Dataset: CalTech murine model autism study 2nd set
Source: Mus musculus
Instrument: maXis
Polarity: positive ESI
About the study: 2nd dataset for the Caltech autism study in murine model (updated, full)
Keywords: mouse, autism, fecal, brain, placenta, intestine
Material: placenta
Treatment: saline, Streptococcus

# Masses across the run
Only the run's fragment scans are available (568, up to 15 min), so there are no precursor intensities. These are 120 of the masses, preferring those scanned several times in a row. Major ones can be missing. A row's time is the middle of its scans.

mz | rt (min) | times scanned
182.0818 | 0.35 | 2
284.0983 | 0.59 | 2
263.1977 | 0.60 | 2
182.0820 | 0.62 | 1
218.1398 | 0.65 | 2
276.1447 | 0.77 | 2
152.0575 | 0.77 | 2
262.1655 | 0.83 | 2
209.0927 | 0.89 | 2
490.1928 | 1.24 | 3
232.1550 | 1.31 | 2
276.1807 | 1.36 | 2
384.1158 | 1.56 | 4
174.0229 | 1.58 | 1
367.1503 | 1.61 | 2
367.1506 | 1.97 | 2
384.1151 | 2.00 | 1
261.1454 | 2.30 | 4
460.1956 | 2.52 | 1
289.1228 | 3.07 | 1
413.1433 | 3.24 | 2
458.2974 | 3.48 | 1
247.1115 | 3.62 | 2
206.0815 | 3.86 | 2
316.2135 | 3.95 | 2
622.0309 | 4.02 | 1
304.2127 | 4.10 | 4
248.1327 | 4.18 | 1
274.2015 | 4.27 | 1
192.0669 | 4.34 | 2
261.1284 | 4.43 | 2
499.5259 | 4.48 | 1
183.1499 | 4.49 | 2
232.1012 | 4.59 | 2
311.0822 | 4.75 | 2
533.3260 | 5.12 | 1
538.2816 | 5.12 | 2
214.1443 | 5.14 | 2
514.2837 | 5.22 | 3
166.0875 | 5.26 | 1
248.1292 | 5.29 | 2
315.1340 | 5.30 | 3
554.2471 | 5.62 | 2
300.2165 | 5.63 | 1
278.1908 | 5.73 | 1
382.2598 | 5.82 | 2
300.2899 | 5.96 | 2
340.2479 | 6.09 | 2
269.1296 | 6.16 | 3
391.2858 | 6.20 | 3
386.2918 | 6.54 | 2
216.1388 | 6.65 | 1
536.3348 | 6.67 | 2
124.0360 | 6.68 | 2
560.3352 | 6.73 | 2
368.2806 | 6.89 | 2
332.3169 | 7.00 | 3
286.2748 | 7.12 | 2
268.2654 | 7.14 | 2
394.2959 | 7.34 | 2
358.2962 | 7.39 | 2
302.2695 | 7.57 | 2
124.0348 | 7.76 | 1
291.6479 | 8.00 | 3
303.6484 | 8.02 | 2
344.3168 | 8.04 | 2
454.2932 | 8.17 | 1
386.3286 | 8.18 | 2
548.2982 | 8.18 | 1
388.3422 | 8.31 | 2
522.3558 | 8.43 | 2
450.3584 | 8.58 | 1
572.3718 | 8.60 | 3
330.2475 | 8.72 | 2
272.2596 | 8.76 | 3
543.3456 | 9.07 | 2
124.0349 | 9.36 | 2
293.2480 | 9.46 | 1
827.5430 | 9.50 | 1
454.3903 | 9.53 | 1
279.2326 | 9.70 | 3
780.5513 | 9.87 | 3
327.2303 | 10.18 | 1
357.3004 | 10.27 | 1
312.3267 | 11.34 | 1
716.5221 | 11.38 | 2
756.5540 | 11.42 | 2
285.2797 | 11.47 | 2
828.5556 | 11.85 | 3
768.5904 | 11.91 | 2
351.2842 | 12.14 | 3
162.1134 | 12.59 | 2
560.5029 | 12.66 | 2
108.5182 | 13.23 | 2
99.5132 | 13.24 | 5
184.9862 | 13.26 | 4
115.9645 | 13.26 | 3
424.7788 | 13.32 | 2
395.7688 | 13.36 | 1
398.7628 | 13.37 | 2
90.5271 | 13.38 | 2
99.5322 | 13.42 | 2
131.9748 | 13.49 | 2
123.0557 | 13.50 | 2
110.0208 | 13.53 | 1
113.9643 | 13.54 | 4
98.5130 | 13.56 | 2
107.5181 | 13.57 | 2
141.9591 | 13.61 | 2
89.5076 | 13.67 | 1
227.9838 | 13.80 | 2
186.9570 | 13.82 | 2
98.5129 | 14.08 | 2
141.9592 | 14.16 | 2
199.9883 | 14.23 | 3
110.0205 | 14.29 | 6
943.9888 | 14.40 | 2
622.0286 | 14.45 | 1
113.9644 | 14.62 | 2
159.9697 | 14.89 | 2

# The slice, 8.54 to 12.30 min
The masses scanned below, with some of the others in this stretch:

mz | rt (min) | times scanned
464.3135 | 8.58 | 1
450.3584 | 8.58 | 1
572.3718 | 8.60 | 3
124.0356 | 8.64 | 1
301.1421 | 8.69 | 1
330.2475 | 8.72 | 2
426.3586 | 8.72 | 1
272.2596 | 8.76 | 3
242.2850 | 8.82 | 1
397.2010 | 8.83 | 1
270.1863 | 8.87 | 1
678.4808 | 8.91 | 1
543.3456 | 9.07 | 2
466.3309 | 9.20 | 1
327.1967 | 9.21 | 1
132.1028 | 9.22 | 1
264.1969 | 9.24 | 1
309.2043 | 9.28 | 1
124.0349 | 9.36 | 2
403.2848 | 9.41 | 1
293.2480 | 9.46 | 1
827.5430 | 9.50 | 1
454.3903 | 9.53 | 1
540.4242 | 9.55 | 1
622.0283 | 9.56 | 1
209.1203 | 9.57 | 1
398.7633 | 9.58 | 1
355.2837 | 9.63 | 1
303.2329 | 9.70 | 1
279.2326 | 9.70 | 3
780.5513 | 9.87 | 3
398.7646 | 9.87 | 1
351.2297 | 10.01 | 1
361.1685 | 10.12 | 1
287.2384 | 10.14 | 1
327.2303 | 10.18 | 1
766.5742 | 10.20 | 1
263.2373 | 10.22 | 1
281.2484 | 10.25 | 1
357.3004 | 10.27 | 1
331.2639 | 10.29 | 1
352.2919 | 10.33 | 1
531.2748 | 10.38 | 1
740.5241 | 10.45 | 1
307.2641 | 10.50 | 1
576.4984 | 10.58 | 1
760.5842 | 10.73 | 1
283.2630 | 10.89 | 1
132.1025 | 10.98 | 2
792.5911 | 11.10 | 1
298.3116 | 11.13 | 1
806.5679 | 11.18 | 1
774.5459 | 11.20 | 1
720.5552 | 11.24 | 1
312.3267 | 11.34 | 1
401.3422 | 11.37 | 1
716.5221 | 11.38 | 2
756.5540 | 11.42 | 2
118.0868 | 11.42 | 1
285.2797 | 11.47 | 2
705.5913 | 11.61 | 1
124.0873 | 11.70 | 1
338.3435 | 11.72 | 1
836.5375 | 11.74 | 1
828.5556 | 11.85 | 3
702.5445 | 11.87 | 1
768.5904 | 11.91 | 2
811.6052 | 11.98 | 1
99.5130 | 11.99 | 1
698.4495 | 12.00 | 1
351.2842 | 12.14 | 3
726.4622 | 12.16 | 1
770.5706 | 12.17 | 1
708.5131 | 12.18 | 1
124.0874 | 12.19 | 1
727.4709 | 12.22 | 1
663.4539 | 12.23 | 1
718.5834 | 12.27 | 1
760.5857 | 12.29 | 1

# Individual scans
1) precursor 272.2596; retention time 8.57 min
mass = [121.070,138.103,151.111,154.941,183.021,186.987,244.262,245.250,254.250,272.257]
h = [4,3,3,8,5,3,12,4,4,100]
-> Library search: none. No confident formula. Precursor loses H2O to 254.250.

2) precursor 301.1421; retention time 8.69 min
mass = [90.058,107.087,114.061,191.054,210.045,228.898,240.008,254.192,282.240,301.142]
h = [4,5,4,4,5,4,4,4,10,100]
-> Ion formula probably C16H22NaO4+. A better scan would help confirm this.

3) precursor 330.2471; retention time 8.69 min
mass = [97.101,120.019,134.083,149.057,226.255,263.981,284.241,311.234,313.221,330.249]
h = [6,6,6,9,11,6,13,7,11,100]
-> Ion formula probably C18H36NO2S+. A better scan would help confirm this.

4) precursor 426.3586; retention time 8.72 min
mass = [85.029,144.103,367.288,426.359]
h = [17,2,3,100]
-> Lipid: CAR 18:1 (C25H47NO4, [M+H]+). Double-bond position and branching are not determined.
Peak formulas, by exact mass:
85.029 C4H5O2+
144.103 C7H14NO2+
367.288 C22H39O4+
426.359 precursor

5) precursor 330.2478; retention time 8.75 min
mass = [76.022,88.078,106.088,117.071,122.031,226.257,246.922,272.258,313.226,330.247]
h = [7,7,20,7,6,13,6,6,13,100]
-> Ion formula probably C18H36NO2S+. A better scan would help confirm this.

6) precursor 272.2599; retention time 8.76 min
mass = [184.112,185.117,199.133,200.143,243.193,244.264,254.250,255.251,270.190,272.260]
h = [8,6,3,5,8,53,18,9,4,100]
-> Ion formula probably C16H34NO2+.
Peak formulas, by exact mass:
244.264 C15H34NO+
254.250 C16H32NO+
272.260 precursor

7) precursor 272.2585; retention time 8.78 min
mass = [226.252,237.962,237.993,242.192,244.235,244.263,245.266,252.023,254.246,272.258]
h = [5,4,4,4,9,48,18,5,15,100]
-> Ion formula C16H34NO2+; adduct and structure open.

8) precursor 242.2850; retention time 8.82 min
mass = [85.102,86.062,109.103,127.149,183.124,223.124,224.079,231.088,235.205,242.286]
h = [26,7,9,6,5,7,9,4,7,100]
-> Ion formula C16H36N+; adduct and structure open.

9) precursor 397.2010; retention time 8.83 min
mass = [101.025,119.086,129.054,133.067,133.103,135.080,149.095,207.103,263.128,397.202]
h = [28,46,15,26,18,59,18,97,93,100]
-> Ion formula probably C24H29O5+. A better scan would help confirm this.
Peak formulas, by exact mass:
119.086 C9H11+
129.054 C6H9O3+
207.103 C12H15O3+
263.128 C15H19O4+
397.202 precursor

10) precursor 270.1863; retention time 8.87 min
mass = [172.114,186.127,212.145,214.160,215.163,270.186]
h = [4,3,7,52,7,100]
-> Likely formula C18H23NO ([M+H]+, ion C18H24NO+).
Peak formulas, by exact mass:
172.114 C12H14N+
186.127 C13H16N+
212.145 C15H18N+
214.160 C15H20N+
270.186 precursor

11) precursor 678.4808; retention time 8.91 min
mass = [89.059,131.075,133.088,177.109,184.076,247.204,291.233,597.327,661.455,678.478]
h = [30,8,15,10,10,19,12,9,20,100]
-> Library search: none. No confident formula. Precursor loses NH3 to 661.455. Small ions: 89.059 C4H9O2+.

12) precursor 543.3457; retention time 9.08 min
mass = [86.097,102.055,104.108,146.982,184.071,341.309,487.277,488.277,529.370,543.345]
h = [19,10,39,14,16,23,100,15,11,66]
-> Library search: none. No confident formula. Small ions: 104.108 C5H14NO+, 102.055 C4H8NO2+, 86.097 C5H12N+.

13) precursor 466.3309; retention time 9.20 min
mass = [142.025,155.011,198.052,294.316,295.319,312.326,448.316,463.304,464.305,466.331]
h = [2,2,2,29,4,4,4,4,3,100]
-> A weak lead: LPE O-18:1, C23H48NO6P, [M+H]+. A better scan would help confirm this.
Peak formulas, by exact mass:
155.011 C3H8O5P+
198.052 C5H13NO5P+
294.316 C20H40N+
312.326 C20H42NO+
466.331 precursor

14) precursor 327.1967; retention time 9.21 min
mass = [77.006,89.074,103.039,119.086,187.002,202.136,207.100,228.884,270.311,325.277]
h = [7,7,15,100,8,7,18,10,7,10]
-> Ion formula probably C21H27O3+.
Peak formulas, by exact mass:
103.039 C4H7O3+
119.086 C9H11+

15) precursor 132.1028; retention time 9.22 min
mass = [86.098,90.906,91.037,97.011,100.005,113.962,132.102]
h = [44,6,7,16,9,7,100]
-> Likely formula C6H13NO2 ([M+H]+, ion C6H14NO2+).

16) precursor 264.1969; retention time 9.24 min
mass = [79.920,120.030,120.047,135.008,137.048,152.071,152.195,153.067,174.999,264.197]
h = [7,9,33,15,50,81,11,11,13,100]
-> Likely formula C16H25NO2 ([M+H]+, ion C16H26NO2+).
Peak formulas, by exact mass:
137.048 C7H7NO2+•
152.071 C8H10NO2+
264.197 precursor

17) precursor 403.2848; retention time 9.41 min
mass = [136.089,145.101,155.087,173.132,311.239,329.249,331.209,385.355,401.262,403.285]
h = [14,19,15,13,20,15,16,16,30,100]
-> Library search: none. No confident formula. Small ions: 155.087 C12H11+.

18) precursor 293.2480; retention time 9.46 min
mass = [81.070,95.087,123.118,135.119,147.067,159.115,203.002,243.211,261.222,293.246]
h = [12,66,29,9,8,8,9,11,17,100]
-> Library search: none. No confident formula. Precursor loses CH4O to 261.222. Small ions: 123.118 C9H15+, 81.070 C6H9+.

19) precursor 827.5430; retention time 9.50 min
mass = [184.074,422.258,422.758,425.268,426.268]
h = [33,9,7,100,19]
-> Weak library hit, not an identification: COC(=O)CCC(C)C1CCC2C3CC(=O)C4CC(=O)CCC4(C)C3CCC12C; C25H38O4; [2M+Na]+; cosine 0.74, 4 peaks. No confident formula.

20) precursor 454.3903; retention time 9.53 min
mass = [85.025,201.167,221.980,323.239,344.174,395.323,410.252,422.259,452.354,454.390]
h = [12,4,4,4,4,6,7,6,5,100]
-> Ion formula probably C27H52NO4+. A better scan would help confirm this.

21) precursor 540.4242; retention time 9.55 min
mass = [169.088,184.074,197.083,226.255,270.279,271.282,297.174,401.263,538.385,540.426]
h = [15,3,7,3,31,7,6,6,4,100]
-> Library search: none. Tentative formulas, best first: C31H58NO6+, score 0.51. The first would be C31H57NO6 as [M+H]+. If C31H58NO6+: assigned ions: 270.279 C17H36NO+, 226.255 C15H32N+, 197.083 C10H13O4+.

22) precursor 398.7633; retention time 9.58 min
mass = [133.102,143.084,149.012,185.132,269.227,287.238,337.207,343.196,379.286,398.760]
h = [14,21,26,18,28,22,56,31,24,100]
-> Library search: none. No confident formula. Small ions: 133.102 C10H13+.

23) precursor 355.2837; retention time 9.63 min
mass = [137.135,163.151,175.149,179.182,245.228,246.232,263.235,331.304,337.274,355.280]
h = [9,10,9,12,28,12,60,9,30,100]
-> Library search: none. No confident formula. Precursor loses H2O to 337.274.

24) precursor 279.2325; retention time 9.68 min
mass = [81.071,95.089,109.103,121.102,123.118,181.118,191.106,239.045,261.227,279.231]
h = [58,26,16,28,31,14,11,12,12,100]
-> Ion formula C18H31O2+; adduct and structure open. Some main peaks are unassigned, so the spectrum may be mixed.

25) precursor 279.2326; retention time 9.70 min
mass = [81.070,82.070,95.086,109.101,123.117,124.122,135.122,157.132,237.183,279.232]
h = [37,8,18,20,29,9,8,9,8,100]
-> Ion formula C18H31O2+; adduct and structure open.

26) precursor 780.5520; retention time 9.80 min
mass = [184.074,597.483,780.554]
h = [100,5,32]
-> Likely formula C44H78NO8P ([M+H]+, ion C44H79NO8P+). Likely class: Glycerophospholipids.
Peak formulas, by exact mass:
184.074 C5H15NO4P+
780.554 precursor

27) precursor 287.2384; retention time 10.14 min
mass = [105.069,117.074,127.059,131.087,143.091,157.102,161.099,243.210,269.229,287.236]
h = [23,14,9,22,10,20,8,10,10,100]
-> Ion formula C20H31O+; adduct and structure open.

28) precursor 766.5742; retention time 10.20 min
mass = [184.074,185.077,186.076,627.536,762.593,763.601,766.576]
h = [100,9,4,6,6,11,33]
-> Ion formula C44H81NO7P+; adduct and structure open. Likely class: Glycerophospholipids.
Peak formulas, by exact mass:
184.074 C5H15NO4P+
627.536 C41H71O4+
766.576 precursor

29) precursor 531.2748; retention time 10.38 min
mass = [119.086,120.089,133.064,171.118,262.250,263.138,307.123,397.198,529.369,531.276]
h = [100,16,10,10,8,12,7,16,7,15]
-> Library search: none. No confident formula. Small ions: 171.118 C13H15+, 119.086 C9H11+.

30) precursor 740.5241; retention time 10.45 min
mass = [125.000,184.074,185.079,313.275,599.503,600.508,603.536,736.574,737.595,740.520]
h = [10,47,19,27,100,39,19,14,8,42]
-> Ion formula C41H75NO8P+; adduct and structure open. Likely class: Glycerophospholipids.
Peak formulas, by exact mass:
125.000 C2H6O4P+
184.074 C5H15NO4P+
313.275 C19H37O3+
599.503 C39H67O4+
603.536 C39H71O4+
740.520 precursor

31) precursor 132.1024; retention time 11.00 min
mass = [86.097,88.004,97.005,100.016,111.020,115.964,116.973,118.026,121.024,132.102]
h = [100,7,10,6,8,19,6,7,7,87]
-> [M+H]+ of C6H13NO2; a weak lead is Leucine, CC(C)CC(N)C(=O)O or something close to it. Likely class: Carboxylic acids and derivatives.
Peak formulas, by exact mass:
86.097 C5H12N+
132.102 precursor

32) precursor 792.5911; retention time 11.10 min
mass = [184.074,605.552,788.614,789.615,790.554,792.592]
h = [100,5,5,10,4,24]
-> Level 3: PC O-38:6 | C46H82NO7P | [M+H]+.
Peak formulas, by exact mass:
184.074 C5H15NO4P+
605.552 C39H73O4+
792.592 precursor

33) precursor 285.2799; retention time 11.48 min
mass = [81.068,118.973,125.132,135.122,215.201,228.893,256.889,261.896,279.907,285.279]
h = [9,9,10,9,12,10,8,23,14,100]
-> Ion formula probably C18H37O2+.

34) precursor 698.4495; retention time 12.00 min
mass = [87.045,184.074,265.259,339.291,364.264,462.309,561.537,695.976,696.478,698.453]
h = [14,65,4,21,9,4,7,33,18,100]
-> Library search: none. No confident formula. Small ions: 87.045 C4H7O2+.

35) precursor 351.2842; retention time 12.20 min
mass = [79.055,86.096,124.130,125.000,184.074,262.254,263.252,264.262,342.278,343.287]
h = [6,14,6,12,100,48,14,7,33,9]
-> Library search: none. No confident formula. Small ions: 86.096 C5H12N+, 79.055 C6H7+.

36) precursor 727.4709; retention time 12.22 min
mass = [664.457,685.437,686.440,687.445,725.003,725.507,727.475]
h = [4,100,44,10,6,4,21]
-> Ion formula probably C38H73KO8P+. This ion alone may not settle the call. Some main peaks are unassigned, so the spectrum may be mixed.

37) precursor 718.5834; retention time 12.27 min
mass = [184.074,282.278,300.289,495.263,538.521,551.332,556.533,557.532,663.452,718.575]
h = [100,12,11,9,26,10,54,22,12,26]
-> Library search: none. No confident formula. Precursor loses C6H10O5 to 556.533, C6H12O6 to 538.521.

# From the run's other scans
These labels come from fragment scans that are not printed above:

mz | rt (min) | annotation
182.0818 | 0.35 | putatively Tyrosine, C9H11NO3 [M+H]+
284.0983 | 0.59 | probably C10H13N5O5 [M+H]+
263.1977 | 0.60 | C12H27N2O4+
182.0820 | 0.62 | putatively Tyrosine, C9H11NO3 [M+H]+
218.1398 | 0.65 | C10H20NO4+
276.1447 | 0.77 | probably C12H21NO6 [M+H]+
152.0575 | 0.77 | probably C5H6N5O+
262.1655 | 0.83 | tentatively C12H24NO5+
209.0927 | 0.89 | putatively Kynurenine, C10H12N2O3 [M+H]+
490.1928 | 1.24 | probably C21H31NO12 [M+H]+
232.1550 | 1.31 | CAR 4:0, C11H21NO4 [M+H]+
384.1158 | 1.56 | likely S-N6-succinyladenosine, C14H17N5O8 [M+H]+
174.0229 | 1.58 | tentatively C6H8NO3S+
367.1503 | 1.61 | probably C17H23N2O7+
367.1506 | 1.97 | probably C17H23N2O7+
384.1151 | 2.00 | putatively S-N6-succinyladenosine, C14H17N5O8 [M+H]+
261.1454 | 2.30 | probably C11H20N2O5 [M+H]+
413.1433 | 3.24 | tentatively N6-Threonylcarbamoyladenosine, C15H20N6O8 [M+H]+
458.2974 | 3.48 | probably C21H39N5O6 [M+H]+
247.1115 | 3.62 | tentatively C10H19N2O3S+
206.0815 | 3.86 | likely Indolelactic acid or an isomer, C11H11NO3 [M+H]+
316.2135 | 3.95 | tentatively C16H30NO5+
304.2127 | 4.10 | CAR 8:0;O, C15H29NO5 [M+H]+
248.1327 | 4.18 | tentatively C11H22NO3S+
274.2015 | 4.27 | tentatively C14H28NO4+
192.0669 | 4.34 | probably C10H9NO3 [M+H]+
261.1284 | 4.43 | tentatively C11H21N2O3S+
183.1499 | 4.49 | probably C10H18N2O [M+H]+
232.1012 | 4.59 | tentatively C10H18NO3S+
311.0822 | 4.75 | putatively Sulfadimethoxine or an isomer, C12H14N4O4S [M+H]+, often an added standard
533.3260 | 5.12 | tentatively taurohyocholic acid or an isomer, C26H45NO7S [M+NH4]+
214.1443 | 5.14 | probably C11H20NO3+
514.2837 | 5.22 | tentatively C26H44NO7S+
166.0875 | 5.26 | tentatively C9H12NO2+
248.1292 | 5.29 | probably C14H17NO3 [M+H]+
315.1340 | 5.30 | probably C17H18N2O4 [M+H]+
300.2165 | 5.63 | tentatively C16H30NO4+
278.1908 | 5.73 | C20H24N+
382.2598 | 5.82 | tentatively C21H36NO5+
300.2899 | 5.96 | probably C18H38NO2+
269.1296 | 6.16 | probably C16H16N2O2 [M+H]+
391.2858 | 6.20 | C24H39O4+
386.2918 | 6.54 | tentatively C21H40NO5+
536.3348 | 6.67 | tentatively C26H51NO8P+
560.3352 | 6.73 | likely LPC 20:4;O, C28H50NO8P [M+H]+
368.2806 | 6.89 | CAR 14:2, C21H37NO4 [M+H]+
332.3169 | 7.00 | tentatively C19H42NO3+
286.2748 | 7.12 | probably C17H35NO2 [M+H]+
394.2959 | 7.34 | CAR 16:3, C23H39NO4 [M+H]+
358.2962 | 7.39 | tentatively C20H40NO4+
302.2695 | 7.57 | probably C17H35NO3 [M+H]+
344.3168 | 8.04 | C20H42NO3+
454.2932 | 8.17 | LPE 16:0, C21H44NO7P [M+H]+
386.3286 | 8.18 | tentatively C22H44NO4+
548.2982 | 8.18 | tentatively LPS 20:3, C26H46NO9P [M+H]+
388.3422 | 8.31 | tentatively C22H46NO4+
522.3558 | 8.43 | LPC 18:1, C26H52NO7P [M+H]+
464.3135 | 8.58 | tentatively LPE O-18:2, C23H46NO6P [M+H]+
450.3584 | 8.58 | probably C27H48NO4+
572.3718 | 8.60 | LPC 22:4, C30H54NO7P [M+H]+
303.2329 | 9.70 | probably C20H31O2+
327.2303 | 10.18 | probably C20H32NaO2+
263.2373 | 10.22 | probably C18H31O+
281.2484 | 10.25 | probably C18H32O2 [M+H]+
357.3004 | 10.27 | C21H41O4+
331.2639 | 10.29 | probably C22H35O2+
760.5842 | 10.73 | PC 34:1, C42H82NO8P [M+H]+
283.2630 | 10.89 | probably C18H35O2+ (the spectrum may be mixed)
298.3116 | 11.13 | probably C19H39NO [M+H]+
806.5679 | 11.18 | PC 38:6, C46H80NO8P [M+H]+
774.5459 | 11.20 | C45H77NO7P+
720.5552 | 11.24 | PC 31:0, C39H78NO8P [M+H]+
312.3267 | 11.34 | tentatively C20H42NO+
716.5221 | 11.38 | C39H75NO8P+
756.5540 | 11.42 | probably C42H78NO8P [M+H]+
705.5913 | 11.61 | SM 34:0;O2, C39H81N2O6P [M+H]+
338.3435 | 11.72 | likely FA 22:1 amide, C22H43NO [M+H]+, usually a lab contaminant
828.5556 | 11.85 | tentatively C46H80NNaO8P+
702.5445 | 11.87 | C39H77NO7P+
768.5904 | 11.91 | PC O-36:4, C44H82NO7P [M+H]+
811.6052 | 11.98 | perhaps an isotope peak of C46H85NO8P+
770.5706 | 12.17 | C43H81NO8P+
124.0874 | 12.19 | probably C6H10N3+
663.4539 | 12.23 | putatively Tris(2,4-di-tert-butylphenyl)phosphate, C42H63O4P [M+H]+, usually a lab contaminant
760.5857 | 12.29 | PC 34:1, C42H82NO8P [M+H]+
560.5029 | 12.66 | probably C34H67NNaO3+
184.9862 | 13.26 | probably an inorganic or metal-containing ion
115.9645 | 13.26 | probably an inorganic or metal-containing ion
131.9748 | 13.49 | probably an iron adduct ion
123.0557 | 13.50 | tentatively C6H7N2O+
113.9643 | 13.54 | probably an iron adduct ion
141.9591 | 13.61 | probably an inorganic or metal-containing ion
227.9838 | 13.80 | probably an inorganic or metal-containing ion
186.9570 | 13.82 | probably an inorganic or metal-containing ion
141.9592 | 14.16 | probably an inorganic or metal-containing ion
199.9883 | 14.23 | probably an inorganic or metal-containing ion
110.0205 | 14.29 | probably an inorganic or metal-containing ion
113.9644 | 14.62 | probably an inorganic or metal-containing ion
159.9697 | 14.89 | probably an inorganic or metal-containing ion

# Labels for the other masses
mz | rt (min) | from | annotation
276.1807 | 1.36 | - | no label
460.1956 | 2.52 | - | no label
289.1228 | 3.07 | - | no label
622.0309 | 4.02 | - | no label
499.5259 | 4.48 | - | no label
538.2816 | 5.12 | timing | probably [M+Na]+ of the molecule that gives 533.3260 (tentatively taurohyocholic acid or an isomer)
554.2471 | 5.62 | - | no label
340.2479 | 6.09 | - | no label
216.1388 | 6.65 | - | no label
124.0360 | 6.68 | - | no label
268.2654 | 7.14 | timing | probably [M+H-H2O]+ of the molecule that gives 286.2748 (C17H35NO2)
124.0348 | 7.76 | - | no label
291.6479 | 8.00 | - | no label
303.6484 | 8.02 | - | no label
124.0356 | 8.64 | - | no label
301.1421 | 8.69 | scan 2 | tentatively C16H22NaO4+
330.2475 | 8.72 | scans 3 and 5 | tentatively C18H36NO2S+
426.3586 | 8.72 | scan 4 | CAR 18:1, C25H47NO4 [M+H]+
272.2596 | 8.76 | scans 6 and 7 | tentatively C16H34NO2+
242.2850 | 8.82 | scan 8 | probably C16H36N+
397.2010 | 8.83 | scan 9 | tentatively C24H29O5+
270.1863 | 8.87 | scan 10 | probably C18H23NO [M+H]+
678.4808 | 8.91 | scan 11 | no label
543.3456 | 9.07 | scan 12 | no label
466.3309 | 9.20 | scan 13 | tentatively LPE O-18:1, C23H48NO6P [M+H]+
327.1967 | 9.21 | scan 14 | tentatively C21H27O3+
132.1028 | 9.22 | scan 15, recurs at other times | probably C6H13NO2 [M+H]+ (perhaps background, or a peak's tail)
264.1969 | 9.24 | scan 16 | probably C16H25NO2 [M+H]+
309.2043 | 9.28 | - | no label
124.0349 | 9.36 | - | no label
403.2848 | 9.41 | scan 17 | no label
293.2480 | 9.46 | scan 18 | no label
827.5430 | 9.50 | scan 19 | no label
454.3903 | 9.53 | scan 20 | tentatively C27H52NO4+
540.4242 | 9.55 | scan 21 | no label
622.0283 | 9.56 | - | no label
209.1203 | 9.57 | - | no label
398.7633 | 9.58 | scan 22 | no label
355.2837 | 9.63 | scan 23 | no label
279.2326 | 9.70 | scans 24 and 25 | probably C18H31O2+ (the spectrum may be mixed)
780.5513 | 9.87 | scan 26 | probably C44H78NO8P [M+H]+
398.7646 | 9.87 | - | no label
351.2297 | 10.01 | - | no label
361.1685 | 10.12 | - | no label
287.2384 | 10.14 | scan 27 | probably C20H31O+
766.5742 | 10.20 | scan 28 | C44H81NO7P+
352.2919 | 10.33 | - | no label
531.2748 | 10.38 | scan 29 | no label
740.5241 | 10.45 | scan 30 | C41H75NO8P+
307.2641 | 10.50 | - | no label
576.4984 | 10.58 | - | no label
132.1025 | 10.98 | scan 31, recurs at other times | tentatively Leucine or an isomer, C6H13NO2 [M+H]+ (perhaps background, or a peak's tail)
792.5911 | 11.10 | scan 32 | PC O-38:6, C46H82NO7P [M+H]+
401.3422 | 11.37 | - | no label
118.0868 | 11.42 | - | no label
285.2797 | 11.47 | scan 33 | tentatively C18H37O2+
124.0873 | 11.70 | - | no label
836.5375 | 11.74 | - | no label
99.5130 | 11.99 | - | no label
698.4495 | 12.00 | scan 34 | no label
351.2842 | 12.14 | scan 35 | no label
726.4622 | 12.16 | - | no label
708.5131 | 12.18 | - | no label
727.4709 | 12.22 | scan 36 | tentatively C38H73KO8P+ (the spectrum may be mixed)
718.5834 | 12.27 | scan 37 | no label
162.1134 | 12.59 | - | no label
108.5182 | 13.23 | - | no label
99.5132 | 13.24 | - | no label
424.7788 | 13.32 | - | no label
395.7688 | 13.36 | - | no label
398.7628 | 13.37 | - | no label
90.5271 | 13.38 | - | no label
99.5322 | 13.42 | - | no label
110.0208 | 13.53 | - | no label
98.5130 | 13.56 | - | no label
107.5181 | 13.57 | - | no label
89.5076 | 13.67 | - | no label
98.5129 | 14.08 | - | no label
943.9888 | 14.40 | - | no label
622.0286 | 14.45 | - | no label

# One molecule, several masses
- At 5.12 min, 2 masses probably come from one molecule, tentatively taurohyocholic acid or an isomer (C26H45NO7S): 533.3260 [M+NH4]+ and 538.2816 [M+Na]+.
- At 7.12 min, 2 masses probably come from one molecule, C17H35NO2: 286.2748 [M+H]+ and 268.2654 [M+H-H2O]+.